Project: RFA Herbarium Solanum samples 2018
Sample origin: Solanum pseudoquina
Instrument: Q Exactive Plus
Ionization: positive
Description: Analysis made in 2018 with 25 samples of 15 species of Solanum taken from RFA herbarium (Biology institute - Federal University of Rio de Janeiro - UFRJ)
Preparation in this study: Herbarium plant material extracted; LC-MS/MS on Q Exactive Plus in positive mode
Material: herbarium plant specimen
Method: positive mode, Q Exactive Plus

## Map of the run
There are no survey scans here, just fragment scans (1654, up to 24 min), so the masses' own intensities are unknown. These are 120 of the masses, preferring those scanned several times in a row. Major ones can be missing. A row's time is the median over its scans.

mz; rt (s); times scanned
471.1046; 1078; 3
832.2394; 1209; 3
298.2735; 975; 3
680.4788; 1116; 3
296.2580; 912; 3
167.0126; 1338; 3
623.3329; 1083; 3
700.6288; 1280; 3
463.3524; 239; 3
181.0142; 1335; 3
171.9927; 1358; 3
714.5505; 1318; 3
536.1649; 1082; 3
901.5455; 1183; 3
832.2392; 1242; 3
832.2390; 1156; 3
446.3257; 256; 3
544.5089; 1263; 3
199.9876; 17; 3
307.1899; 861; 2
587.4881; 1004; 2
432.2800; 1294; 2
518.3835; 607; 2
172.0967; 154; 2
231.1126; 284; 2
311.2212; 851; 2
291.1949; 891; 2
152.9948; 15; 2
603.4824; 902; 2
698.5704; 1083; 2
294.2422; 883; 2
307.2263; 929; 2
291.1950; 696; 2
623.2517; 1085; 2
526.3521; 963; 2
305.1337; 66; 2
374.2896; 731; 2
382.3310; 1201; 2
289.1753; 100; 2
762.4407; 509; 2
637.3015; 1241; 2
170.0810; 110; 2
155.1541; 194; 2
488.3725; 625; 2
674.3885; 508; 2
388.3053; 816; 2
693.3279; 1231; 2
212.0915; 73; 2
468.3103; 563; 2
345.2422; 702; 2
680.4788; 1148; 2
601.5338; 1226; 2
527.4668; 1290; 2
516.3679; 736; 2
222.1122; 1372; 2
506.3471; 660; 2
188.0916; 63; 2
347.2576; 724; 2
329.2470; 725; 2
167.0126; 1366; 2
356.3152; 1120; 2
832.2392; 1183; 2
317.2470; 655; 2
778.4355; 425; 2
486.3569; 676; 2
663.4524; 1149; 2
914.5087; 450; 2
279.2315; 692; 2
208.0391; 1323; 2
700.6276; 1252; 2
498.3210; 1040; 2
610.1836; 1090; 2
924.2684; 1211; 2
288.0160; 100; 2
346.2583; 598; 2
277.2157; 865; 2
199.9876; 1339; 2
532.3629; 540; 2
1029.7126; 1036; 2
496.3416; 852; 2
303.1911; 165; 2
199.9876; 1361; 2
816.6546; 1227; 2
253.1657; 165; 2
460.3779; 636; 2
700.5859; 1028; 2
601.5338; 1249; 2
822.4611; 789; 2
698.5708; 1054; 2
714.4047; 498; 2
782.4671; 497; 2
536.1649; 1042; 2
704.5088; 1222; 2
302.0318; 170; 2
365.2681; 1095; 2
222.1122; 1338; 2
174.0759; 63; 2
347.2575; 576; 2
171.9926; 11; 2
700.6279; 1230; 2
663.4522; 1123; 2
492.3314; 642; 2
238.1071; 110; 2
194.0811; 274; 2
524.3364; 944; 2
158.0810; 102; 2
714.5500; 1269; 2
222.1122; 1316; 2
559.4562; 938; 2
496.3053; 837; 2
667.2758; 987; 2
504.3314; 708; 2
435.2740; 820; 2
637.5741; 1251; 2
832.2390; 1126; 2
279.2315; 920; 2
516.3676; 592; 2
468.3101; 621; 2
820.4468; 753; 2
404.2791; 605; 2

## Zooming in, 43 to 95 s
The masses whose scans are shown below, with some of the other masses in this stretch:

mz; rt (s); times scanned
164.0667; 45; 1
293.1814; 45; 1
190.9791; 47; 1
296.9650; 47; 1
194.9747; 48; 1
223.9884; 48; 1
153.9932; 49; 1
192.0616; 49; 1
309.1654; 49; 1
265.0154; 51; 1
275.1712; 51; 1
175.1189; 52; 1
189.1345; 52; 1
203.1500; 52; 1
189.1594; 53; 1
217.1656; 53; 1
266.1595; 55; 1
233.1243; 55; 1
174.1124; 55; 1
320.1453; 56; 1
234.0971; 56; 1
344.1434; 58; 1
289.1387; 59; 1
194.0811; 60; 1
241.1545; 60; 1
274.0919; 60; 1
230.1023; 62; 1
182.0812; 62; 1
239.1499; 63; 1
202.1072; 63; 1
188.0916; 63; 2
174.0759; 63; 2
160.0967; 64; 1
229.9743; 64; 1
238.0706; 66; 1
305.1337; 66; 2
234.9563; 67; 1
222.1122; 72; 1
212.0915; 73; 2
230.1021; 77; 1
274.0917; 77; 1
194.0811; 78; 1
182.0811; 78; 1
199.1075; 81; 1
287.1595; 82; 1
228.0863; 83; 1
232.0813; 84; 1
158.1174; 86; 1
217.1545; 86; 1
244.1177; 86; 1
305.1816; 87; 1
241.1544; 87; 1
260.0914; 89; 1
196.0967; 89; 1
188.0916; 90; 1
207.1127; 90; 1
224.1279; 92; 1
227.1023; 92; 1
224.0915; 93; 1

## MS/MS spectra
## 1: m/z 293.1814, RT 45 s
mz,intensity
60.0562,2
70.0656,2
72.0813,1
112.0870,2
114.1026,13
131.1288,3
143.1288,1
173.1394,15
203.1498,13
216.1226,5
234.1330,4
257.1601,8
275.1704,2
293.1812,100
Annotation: C11H25N4O5+; most likely C11H24N4O5 as [M+H]+. No structure assigned. (p = 0.98). Class: Organooxygen compounds.
Peak assignments:
70.0656 C4H8N+
72.0813 C4H10N+
112.0870 C5H10N3+
114.1026 C5H12N3+
131.1288 C5H15N4+
143.1288 C6H15N4+
173.1394 C7H17N4O+
203.1498 C8H19N4O2+
216.1226 C10H18NO4+
234.1330 C10H20NO5+
257.1601 C11H21N4O3+
275.1704 C11H23N4O4+
293.1812 precursor
Chance of each structure for C11H24N4O5 [M+H]+:
NC(N)=NCCCCNCC(=O)C(O)C(O)C(O)CO (in silico): 0.10
NC(N)=NCCCCNC(C=O)C(O)C(O)C(O)CO (in silico): 0.05
NC(N)=NCCCCNCC1(O)OCC(O)C(O)C1O (in silico): 0.03
not listed: 0.82

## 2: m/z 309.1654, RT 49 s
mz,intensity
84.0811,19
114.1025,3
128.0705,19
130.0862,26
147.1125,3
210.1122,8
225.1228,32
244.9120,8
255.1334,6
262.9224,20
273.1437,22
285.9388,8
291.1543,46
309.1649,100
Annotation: Formula C12H24N2O7, ion [M+H]+. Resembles fructosyl-lysine (NC(CCCCNCC(=O)C(O)C(O)C(O)CO)C(=O)O) but not peak for peak; possibly an isomer. Belongs to Carboxylic acids and derivatives.
Peak assignments:
84.0811 C5H10N+
128.0705 C6H10NO2+
130.0862 C6H12NO2+
147.1125 C6H15N2O2+
225.1228 C11H17N2O3+
255.1334 C12H19N2O4+
273.1437 C12H21N2O5+
291.1543 C12H23N2O6+
309.1649 precursor

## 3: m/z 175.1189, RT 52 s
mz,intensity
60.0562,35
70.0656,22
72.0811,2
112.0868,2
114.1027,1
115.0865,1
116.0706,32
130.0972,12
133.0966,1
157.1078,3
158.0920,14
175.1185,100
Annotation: Arginine, C6H14N4O2, [M+H]+, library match (level 2). SMILES N=C(N)NCCCC(N)C(=O)O. Belongs to Organic acids and derivatives > Carboxylic acids and derivatives.
Peak assignments:
70.0656 C4H8N+
72.0811 C4H10N+
112.0868 C5H10N3+
114.1027 C5H12N3+
115.0865 C5H11N2O+
116.0706 C5H10NO2+ from *CCCC(N)C(=O)O
130.0972 C5H12N3O+
157.1078 C6H13N4O+
158.0920 C6H12N3O2+
175.1185 precursor

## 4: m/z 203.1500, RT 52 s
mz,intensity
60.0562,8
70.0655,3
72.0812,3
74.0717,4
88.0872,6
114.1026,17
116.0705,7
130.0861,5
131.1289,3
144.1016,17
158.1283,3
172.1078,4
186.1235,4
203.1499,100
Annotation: C8H19N4O2+; most likely C8H18N4O2 as [M+H]+. No structure assigned. (p = 0.70). Class: Carboxylic acids and derivatives.
Peak assignments:
70.0655 C4H8N+
72.0812 C4H10N+
88.0872 C3H10N3+
114.1026 C5H12N3+
116.0705 C5H10NO2+
130.0861 C6H12NO2+
131.1289 C5H15N4+
144.1016 C7H14NO2+
158.1283 C7H16N3O+
172.1078 C7H14N3O2+
186.1235 C8H16N3O2+
203.1499 precursor

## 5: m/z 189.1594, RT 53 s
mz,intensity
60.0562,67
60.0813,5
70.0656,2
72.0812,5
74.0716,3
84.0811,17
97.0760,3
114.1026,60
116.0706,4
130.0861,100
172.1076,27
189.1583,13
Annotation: Composition C9H21N2O2+; not identified further. (p = 1.00). Class: Carboxylic acids and derivatives.
Peak assignments:
60.0813 C3H10N+
72.0812 C4H10N+
84.0811 C5H10N+
130.0861 C6H12NO2+
189.1583 precursor

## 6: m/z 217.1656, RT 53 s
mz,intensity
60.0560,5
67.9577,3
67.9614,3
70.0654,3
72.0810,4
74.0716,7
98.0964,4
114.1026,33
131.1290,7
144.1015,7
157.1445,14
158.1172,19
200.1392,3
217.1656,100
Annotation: C9H21N4O2+; most likely C9H20N4O2 as [M+H]+. No structure assigned. (p = 0.89). Class: Carboxylic acids and derivatives.
Peak assignments:
70.0654 C4H8N+
72.0810 C4H10N+
98.0964 C6H12N+
114.1026 C5H12N3+
131.1290 C5H15N4+
144.1015 C7H14NO2+
157.1445 C7H17N4+
158.1172 C8H16NO2+
200.1392 C9H18N3O2+
217.1656 precursor
Chance of each structure for C9H20N4O2 [M+H]+:
CC(CC(=O)O)NCCCCN=C(N)N (in silico): 0.12
not listed: 0.88

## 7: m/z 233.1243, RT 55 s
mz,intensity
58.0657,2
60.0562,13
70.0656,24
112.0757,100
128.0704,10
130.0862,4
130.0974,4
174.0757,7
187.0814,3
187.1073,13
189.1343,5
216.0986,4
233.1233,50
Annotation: C8H17N4O4+; most likely C8H16N4O4 as [M+H]+. No structure assigned. (p = 0.94). Class: Carboxylic acids and derivatives.
Peak assignments:
70.0656 C4H8N+
112.0757 C6H10NO+
128.0704 C6H10NO2+
130.0974 C5H12N3O+
174.0757 C7H12NO4+
189.1343 C7H17N4O2+
233.1233 precursor
Chance of each structure for C8H16N4O4 [M+H]+:
5-carbamimidamido-2-(carboxymethylamino)pentanoic acid, N=C(N)NCCCC(NCC(=O)O)C(=O)O: 0.29
carboxy-methyl-arginine, CN(C(=O)O)C(CCCN=C(N)N)C(=O)O: 0.11
NC(N)=NCCCC(NC(=O)CO)C(=O)O: 0.08
not listed: 0.52

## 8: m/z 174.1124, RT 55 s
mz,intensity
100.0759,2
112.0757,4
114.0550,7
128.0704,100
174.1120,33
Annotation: C8H16NO3+; most likely C8H15NO3 as [M+H]+. No structure assigned. (p = 0.96). Class: Carboxylic acids and derivatives.
Peak assignments:
114.0550 C5H8NO2+
128.0704 C6H10NO2+
174.1120 precursor
Chance of each structure for C8H15NO3 [M+H]+:
1-(3-hydroxypropyl)pyrrolidine-2-carboxylic acid, O=C(O)C1CCCN1CCCO: 0.35
1-(1-hydroxypropan-2-yl)pyrrolidine-2-carboxylic acid, CC(CO)N1CCCC1C(=O)O: 0.04
not listed: 0.61

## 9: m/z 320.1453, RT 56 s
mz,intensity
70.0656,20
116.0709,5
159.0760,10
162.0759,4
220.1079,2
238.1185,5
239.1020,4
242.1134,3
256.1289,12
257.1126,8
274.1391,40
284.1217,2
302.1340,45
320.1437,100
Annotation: C12H22N3O7+; most likely C12H21N3O7 as [M+H]+. No structure assigned. (p = 0.93). Class: Carboxylic acids and derivatives.
Peak assignments:
70.0656 C4H8N+
116.0709 C5H10NO2+
159.0760 C6H11N2O3+
162.0759 C6H12NO4+
220.1079 C11H14N3O2+
238.1185 C11H16N3O3+
239.1020 C11H15N2O4+
242.1134 C10H16N3O4+
256.1289 C11H18N3O4+
257.1126 C11H17N2O5+
274.1391 C11H20N3O5+
302.1340 C12H20N3O6+
320.1437 precursor

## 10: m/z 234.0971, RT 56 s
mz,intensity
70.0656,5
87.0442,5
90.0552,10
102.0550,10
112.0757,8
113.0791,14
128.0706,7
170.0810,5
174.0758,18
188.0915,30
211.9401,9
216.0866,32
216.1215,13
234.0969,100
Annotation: C9H16NO6+; most likely C9H15NO6 as [M+H]+. No structure assigned. (p = 0.80). Class: Carboxylic acids and derivatives.
Peak assignments:
70.0656 C4H8N+
87.0442 C4H7O2+
90.0552 C3H8NO2+
102.0550 C4H8NO2+
112.0757 C6H10NO+
128.0706 C6H10NO2+
170.0810 C8H12NO3+
174.0758 C7H12NO4+
188.0915 C8H14NO4+
216.0866 C9H14NO5+
234.0969 precursor
Chance of each structure for C9H15NO6 [M+H]+:
2-[[(1S)-1-carboxyethyl]amino]hexanedioic acid, CC(NC(CCCC(=O)O)C(=O)O)C(=O)O: 0.24
CC(=O)OC(C)C(NC(C)C(=O)O)C(=O)O: 0.07
O=C(O)CCCC(NCCC(=O)O)C(=O)O (in silico): 0.03
not listed: 0.66

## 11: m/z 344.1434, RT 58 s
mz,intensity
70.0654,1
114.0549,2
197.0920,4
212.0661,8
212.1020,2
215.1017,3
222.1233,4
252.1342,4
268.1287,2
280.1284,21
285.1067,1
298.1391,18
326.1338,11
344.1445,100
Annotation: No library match. No formula scored well. Neutral losses: H2O to 326.1338, CH2O2 to 298.1391, CH2O2 + H2O to 280.1284, C5H7NO3 to 215.1017. By mass alone: 114.0549 C5H8NO2+, 70.0654 C4H8N+.

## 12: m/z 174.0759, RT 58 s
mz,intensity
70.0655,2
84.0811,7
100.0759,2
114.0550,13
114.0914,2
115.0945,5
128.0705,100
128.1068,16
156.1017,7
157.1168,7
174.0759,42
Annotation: Composition C7H12NO4+; not identified further. (p = 1.00).
Peak assignments:
84.0811 C5H10N+
114.0550 C5H8NO2+
128.0705 C6H10NO2+
174.0759 precursor

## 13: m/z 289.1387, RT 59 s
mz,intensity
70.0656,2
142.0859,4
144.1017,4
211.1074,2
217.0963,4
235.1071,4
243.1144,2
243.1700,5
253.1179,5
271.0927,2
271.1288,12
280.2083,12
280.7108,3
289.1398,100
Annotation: Tentative composition C12H21N2O6+. (p = 0.59).
Peak assignments:
70.0656 C4H8N+
142.0859 C7H12NO2+
144.1017 C7H14NO2+
211.1074 C10H15N2O3+
217.0963 C12H13N2O2+
235.1071 C12H15N2O3+
253.1179 C12H17N2O4+
271.1288 C12H19N2O5+
289.1398 precursor

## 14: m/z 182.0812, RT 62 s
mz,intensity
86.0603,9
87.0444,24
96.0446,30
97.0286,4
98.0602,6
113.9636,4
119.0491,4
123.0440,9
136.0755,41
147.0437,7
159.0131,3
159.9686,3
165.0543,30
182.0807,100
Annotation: Composition C9H12NO3+; not identified further. Possibly formed in the source. (p = 1.00).
Peak assignments:
86.0603 C4H8NO+
87.0444 C4H7O2+
96.0446 C5H6NO+
97.0286 C5H5O2+
98.0602 C5H8NO+
119.0491 C8H7O+
123.0440 C7H7O2+
136.0755 C8H10NO+
147.0437 C9H7O2+
165.0543 C9H9O3+
182.0807 precursor

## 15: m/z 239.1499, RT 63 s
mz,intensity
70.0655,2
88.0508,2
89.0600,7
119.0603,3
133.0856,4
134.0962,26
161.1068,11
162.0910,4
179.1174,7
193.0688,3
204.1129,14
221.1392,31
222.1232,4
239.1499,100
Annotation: Composition C11H19N4O2+; not identified further. (p = 0.93).
Peak assignments:
70.0655 C4H8N+
119.0603 C7H7N2+
134.0962 C9H12N+
161.1068 C10H13N2+
162.0910 C10H12NO+
179.1174 C10H15N2O+
204.1129 C11H14N3O+
222.1232 C11H16N3O2+
239.1499 precursor

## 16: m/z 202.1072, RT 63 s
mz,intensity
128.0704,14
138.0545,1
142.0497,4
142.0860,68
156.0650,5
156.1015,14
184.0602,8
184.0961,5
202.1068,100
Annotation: C9H16NO4+; most likely C9H15NO4 as [M+H]+. No structure assigned. (p = 0.98). Class: Carboxylic acids and derivatives.
Peak assignments:
128.0704 C6H10NO2+
142.0497 C6H8NO3+
142.0860 C7H12NO2+
156.0650 C7H10NO3+
156.1015 C8H14NO2+
184.0961 C9H14NO3+
202.1068 precursor

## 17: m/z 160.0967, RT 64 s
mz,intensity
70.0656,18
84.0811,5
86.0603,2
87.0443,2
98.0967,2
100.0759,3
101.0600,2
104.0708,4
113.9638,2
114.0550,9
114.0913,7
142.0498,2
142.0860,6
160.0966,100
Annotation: C7H14NO3+; most likely C7H13NO3 as [M+H]+. No structure assigned. (p = 0.97).
Peak assignments:
70.0656 C4H8N+
84.0811 C5H10N+
86.0603 C4H8NO+
87.0443 C4H7O2+
98.0967 C6H12N+
100.0759 C5H10NO+
101.0600 C5H9O2+
104.0708 C4H10NO2+
114.0550 C5H8NO2+
114.0913 C6H12NO+
142.0860 C7H12NO2+
160.0966 precursor

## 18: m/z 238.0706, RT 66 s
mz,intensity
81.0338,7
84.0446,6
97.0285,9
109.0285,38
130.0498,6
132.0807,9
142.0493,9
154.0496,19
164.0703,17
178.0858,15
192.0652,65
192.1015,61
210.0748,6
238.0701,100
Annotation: Composition C11H12NO5+; not identified further. (p = 1.00). Class: Carboxylic acids and derivatives.
Peak assignments:
81.0338 C5H5O+
84.0446 C4H6NO+
97.0285 C5H5O2+
109.0285 C6H5O2+
130.0498 C5H8NO3+
132.0807 C9H10N+
142.0493 C6H8NO3+
154.0496 C7H8NO3+
164.0703 C9H10NO2+
192.0652 C10H10NO3+
238.0701 precursor
Chance of each structure for C11H11NO5 [M+H]+:
O=C(CN1C(=O)CCC1C(=O)O)c1ccco1: 0.12
O=Cc1ccc(CN2C(=O)CCC2C(=O)O)o1 (in silico): 0.09
not listed: 0.79

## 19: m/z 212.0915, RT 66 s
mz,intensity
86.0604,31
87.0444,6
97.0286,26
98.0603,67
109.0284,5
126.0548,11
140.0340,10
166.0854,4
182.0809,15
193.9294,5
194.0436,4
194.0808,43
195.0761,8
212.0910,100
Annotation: Composition C10H14NO4+; not identified further. (p = 1.00).
Peak assignments:
86.0604 C4H8NO+
87.0444 C4H7O2+
97.0286 C5H5O2+
98.0603 C5H8NO+
109.0284 C6H5O2+
126.0548 C6H8NO2+
140.0340 C6H6NO3+
166.0854 C9H12NO2+
182.0809 C9H12NO3+
194.0808 C10H12NO3+
212.0910 precursor

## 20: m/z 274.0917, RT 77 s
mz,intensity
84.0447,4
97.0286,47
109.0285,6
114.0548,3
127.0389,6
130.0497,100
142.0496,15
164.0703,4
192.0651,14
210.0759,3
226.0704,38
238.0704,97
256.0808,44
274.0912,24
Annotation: Composition C11H16NO7+; not identified further. (p = 0.99). Class: Carboxylic acids and derivatives.
Peak assignments:
84.0447 C4H6NO+
97.0286 C5H5O2+
109.0285 C6H5O2+
127.0389 C6H7O3+
130.0497 C5H8NO3+
142.0496 C6H8NO3+
192.0651 C10H10NO3+
226.0704 C10H12NO5+
238.0704 C11H12NO5+
256.0808 C11H14NO6+
274.0912 precursor
Chance of each structure for C11H17NO8 [M+H-H2O]+:
N-Fructosyl pyroglutamate, O=C(O)C1CCC(=O)N1CC1(O)OC(CO)C(O)C1O: 0.12
O=C(O)C1CCC(=O)N1CC1(O)OCC(O)C(O)C1O: 0.07
O=C(CN1C(=O)CCC1C(=O)O)C(O)C(O)C(O)CO: 0.04
not listed: 0.77

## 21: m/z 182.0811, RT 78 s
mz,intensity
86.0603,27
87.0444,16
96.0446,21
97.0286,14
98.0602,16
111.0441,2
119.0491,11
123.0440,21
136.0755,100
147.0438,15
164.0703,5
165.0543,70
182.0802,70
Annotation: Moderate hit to Tyrosine, NC(Cc1ccc(O)cc1)C(=O)O; C9H11NO3 as [M+H]+. The formula is firmer than the structure. Compound class: Organic acids and derivatives / Carboxylic acids and derivatives.
Peak assignments:
119.0491 C8H7O+
123.0440 C7H7O2+
136.0755 C8H10NO+
147.0438 C9H7O2+
165.0543 C9H9O3+
182.0802 precursor

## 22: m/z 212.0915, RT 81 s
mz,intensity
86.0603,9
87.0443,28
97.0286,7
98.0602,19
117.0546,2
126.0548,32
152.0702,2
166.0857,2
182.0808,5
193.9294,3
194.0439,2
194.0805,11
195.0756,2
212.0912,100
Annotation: Composition C10H14NO4+; not identified further. (p = 1.00).
Peak assignments:
86.0603 C4H8NO+
87.0443 C4H7O2+
97.0286 C5H5O2+
98.0602 C5H8NO+
117.0546 C5H9O3+
126.0548 C6H8NO2+
152.0702 C8H10NO2+
166.0857 C9H12NO2+
182.0808 C9H12NO3+
194.0805 C10H12NO3+
212.0912 precursor

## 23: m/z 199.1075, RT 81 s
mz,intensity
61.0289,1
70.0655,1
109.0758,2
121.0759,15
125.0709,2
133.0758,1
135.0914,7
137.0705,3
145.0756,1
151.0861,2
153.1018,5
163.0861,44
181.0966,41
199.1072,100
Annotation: C9H15N2O3+; most likely C9H14N2O3 as [M+H]+. No structure assigned. (p = 0.99). Class: Diazines.
Peak assignments:
121.0759 C7H9N2+
125.0709 C6H9N2O+
135.0914 C8H11N2+
137.0705 C7H9N2O+
151.0861 C8H11N2O+
153.1018 C8H13N2O+
163.0861 C9H11N2O+
181.0966 C9H13N2O2+
199.1072 precursor
Chance of each structure for C9H14N2O3 [M+H]+:
2-Methyl-3-(2',3',4'-trihydroxybutyl)pyrazine, Cc1nccnc1CC(O)C(O)CO: 0.26
4-(6-methylpyrazin-2-yl)butane-1,2,3-triol, Cc1cncc(CC(O)C(O)CO)n1: 0.22
not listed: 0.52

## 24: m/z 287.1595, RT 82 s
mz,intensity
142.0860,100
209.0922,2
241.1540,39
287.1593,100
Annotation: C13H23N2O5+; most likely C13H22N2O5 as [M+H]+. No structure assigned. (p = 0.90). Class: Carboxylic acids and derivatives.
Peak assignments:
142.0860 C7H12NO2+
241.1540 C12H21N2O3+
287.1593 precursor
Chance of each structure for C13H22N2O5 [M+H]+:
CC(C)(C)OC(=O)NC1CCCCN(CC(=O)O)C1=O: 0.25
not listed: 0.75

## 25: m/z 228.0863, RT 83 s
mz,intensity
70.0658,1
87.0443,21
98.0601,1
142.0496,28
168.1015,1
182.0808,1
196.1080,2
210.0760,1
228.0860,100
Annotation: C10H14NO5+; most likely C10H13NO5 as [M+H]+. No structure assigned. (p = 0.84).
Peak assignments:
87.0443 C4H7O2+
142.0496 C6H8NO3+
228.0860 precursor

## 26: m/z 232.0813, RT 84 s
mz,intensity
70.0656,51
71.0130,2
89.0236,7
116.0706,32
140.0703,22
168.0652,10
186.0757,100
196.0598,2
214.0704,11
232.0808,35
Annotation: C9H14NO6+; most likely C9H13NO6 as [M+H]+. No structure assigned. (p = 0.99). Class: Carboxylic acids and derivatives.
Peak assignments:
70.0656 C4H8N+
89.0236 C3H5O3+
116.0706 C5H10NO2+
140.0703 C7H10NO2+
168.0652 C8H10NO3+
186.0757 C8H12NO4+
214.0704 C9H12NO5+
232.0808 precursor
Chance of each structure for C9H13NO6 [M+H]+:
O=C(O)C(O)CC(=O)N1CCCC1C(=O)O: 0.21
O=C(O)CC(O)C(=O)N1CCCC1C(=O)O (in silico): 0.05
not listed: 0.74

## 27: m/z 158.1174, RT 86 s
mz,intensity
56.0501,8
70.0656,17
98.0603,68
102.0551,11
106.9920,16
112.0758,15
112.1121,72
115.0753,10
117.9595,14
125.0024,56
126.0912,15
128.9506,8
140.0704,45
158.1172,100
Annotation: Composition C8H16NO2+; not identified further. (p = 1.00).
Peak assignments:
56.0501 C3H6N+
70.0656 C4H8N+
98.0603 C5H8NO+
102.0551 C4H8NO2+
112.0758 C6H10NO+
112.1121 C7H14N+
115.0753 C6H11O2+
126.0912 C7H12NO+
158.1172 precursor

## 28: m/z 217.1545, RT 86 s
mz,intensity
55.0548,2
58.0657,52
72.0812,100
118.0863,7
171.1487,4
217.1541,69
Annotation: C10H21N2O3+; most likely C10H20N2O3 as [M+H]+. No structure assigned. (p = 0.97). Class: Carboxylic acids and derivatives.
Peak assignments:
58.0657 C3H8N+
72.0812 C4H10N+
118.0863 C5H12NO2+
171.1487 C9H19N2O+
217.1541 precursor

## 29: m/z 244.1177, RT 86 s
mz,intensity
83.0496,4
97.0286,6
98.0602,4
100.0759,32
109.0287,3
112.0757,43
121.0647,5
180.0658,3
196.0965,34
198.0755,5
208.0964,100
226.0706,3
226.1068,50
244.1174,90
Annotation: Composition C11H18NO5+; not identified further. (p = 0.99). Class: Organooxygen compounds.
Peak assignments:
97.0286 C5H5O2+
98.0602 C5H8NO+
100.0759 C5H10NO+
112.0757 C6H10NO+
121.0647 C8H9O+
196.0965 C10H14NO3+
198.0755 C9H12NO4+
208.0964 C11H14NO3+
226.1068 C11H16NO4+
244.1174 precursor
Chance of each structure for C11H19NO6 [M+H-H2O]+:
O=C1CCCCN1CC1(O)OC(CO)C(O)C1O (in silico): 0.09
O=C1CCCCN1CC1(O)OCC(O)C(O)C1O (in silico): 0.04
not listed: 0.87

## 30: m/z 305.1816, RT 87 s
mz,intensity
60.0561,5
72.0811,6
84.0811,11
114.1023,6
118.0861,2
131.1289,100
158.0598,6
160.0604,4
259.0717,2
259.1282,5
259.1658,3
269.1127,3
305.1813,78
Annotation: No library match. Candidate ion formulas, none certain: C12H25N4O5+ 0.69. If right, neutral C12H24N4O5, [M+H]+. Assuming C12H25N4O5+: peaks explained: 259.1282 C11H19N2O5+, 158.0598 C10H8NO+, 131.1289 C5H15N4+, 114.1023 C5H12N3+, 84.0811 C5H10N+, 72.0811 C4H10N+.

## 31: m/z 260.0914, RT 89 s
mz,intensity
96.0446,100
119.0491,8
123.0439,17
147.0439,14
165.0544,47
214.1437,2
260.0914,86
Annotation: C14H14NO4+; most likely C14H14NO4 as [M]+. No structure assigned. (p = 0.91).
Peak assignments:
96.0446 C5H6NO+
119.0491 C8H7O+
123.0439 C7H7O2+
147.0439 C9H7O2+
165.0544 C9H9O3+
260.0914 precursor
Chance of each structure for C14H14NO4 [M]+:
O=C(O)C(Cc1ccc(O)cc1)[n+]1cccc(O)c1 (in silico): 0.21
not listed: 0.79

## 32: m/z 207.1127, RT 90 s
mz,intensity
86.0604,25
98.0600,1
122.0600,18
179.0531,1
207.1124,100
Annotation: C11H15N2O2+; most likely C11H14N2O2 as [M+H]+. No structure assigned. (p = 0.82).
Peak assignments:
86.0604 C4H8NO+
122.0600 C7H8NO+
207.1124 precursor

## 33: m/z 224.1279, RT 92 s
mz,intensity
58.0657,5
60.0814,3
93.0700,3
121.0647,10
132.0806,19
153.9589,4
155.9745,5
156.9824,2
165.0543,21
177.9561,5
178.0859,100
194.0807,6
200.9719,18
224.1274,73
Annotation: Composition C12H18NO3+; not identified further. (p = 0.97).
Peak assignments:
58.0657 C3H8N+
121.0647 C8H9O+
132.0806 C9H10N+
165.0543 C9H9O3+
178.0859 C10H12NO2+
194.0807 C10H12NO3+
224.1274 precursor

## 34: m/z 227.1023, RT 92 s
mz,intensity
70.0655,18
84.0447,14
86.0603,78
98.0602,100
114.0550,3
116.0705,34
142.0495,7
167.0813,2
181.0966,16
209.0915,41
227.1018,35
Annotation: C10H15N2O4+; most likely C10H14N2O4 as [M+H]+. No structure assigned. (p = 0.70). Class: Carboxylic acids and derivatives.
Peak assignments:
70.0655 C4H8N+
84.0447 C4H6NO+
86.0603 C4H8NO+
98.0602 C5H8NO+
116.0705 C5H10NO2+
142.0495 C6H8NO3+
181.0966 C9H13N2O2+
209.0915 C10H13N2O3+
227.1018 precursor

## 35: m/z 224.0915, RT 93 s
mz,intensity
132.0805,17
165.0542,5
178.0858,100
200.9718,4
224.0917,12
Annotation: C11H14NO4+; most likely C11H13NO4 as [M+H]+. No structure assigned. (p = 0.98). Class: Carboxylic acids and derivatives.
Peak assignments:
132.0805 C9H10N+
165.0542 C9H9O3+
178.0858 C10H12NO2+
224.0917 precursor
Chance of each structure for C11H13NO4 [M+H]+:
2-(carboxymethylamino)-3-phenylpropanoic acid, O=C(O)CNC(Cc1ccccc1)C(=O)O: 0.35
not listed: 0.65

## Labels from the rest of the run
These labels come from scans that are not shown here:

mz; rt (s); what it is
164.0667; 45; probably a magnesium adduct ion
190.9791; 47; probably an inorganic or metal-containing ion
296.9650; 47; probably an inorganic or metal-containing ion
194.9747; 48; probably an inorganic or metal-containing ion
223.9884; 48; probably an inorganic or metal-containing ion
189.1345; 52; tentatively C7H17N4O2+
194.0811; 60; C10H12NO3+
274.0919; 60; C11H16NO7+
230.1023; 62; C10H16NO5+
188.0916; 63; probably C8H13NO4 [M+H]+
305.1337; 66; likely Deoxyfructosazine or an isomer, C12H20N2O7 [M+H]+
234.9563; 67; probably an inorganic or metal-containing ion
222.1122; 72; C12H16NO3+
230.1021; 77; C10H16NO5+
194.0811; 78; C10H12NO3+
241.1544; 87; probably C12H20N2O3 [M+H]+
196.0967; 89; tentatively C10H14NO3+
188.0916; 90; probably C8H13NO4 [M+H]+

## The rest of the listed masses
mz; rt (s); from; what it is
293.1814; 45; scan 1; probably C11H24N4O5 [M+H]+
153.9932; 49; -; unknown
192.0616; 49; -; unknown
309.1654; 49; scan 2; tentatively fructosyl-lysine or an isomer, C12H24N2O7 [M+H]+
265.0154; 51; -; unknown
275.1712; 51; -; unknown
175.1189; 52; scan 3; putatively Arginine, C6H14N4O2 [M+H]+
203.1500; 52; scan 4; probably C8H18N4O2 [M+H]+
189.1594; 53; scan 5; C9H21N2O2+
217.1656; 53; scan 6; probably C9H20N4O2 [M+H]+
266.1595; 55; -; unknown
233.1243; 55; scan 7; probably C8H16N4O4 [M+H]+
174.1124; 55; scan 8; probably C8H15NO3 [M+H]+
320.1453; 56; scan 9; probably C12H21N3O7 [M+H]+
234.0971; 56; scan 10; probably C9H15NO6 [M+H]+
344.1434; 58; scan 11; unknown
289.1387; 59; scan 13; tentatively C12H21N2O6+
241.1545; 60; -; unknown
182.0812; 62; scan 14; C9H12NO3+
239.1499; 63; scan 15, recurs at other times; C11H19N4O2+ (perhaps background, or a peak's tail)
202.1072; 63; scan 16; probably C9H15NO4 [M+H]+
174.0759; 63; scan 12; C7H12NO4+
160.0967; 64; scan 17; probably C7H13NO3 [M+H]+
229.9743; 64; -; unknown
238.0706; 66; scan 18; C11H12NO5+
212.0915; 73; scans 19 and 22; C10H14NO4+
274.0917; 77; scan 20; C11H16NO7+
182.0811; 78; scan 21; tentatively Tyrosine or an isomer, C9H11NO3 [M+H]+
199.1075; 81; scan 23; probably C9H14N2O3 [M+H]+
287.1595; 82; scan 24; probably C13H22N2O5 [M+H]+
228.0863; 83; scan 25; probably C10H13NO5 [M+H]+
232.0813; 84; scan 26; probably C9H13NO6 [M+H]+
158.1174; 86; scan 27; C8H16NO2+
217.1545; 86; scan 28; probably C10H20N2O3 [M+H]+
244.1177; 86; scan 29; C11H18NO5+
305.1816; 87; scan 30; unknown
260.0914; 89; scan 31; probably C14H14NO4 [M]+
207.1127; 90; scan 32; probably C11H14N2O2 [M+H]+
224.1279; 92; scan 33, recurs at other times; C12H18NO3+ (perhaps background, or a peak's tail)
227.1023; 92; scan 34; probably C10H14N2O4 [M+H]+
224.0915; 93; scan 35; probably C11H13NO4 [M+H]+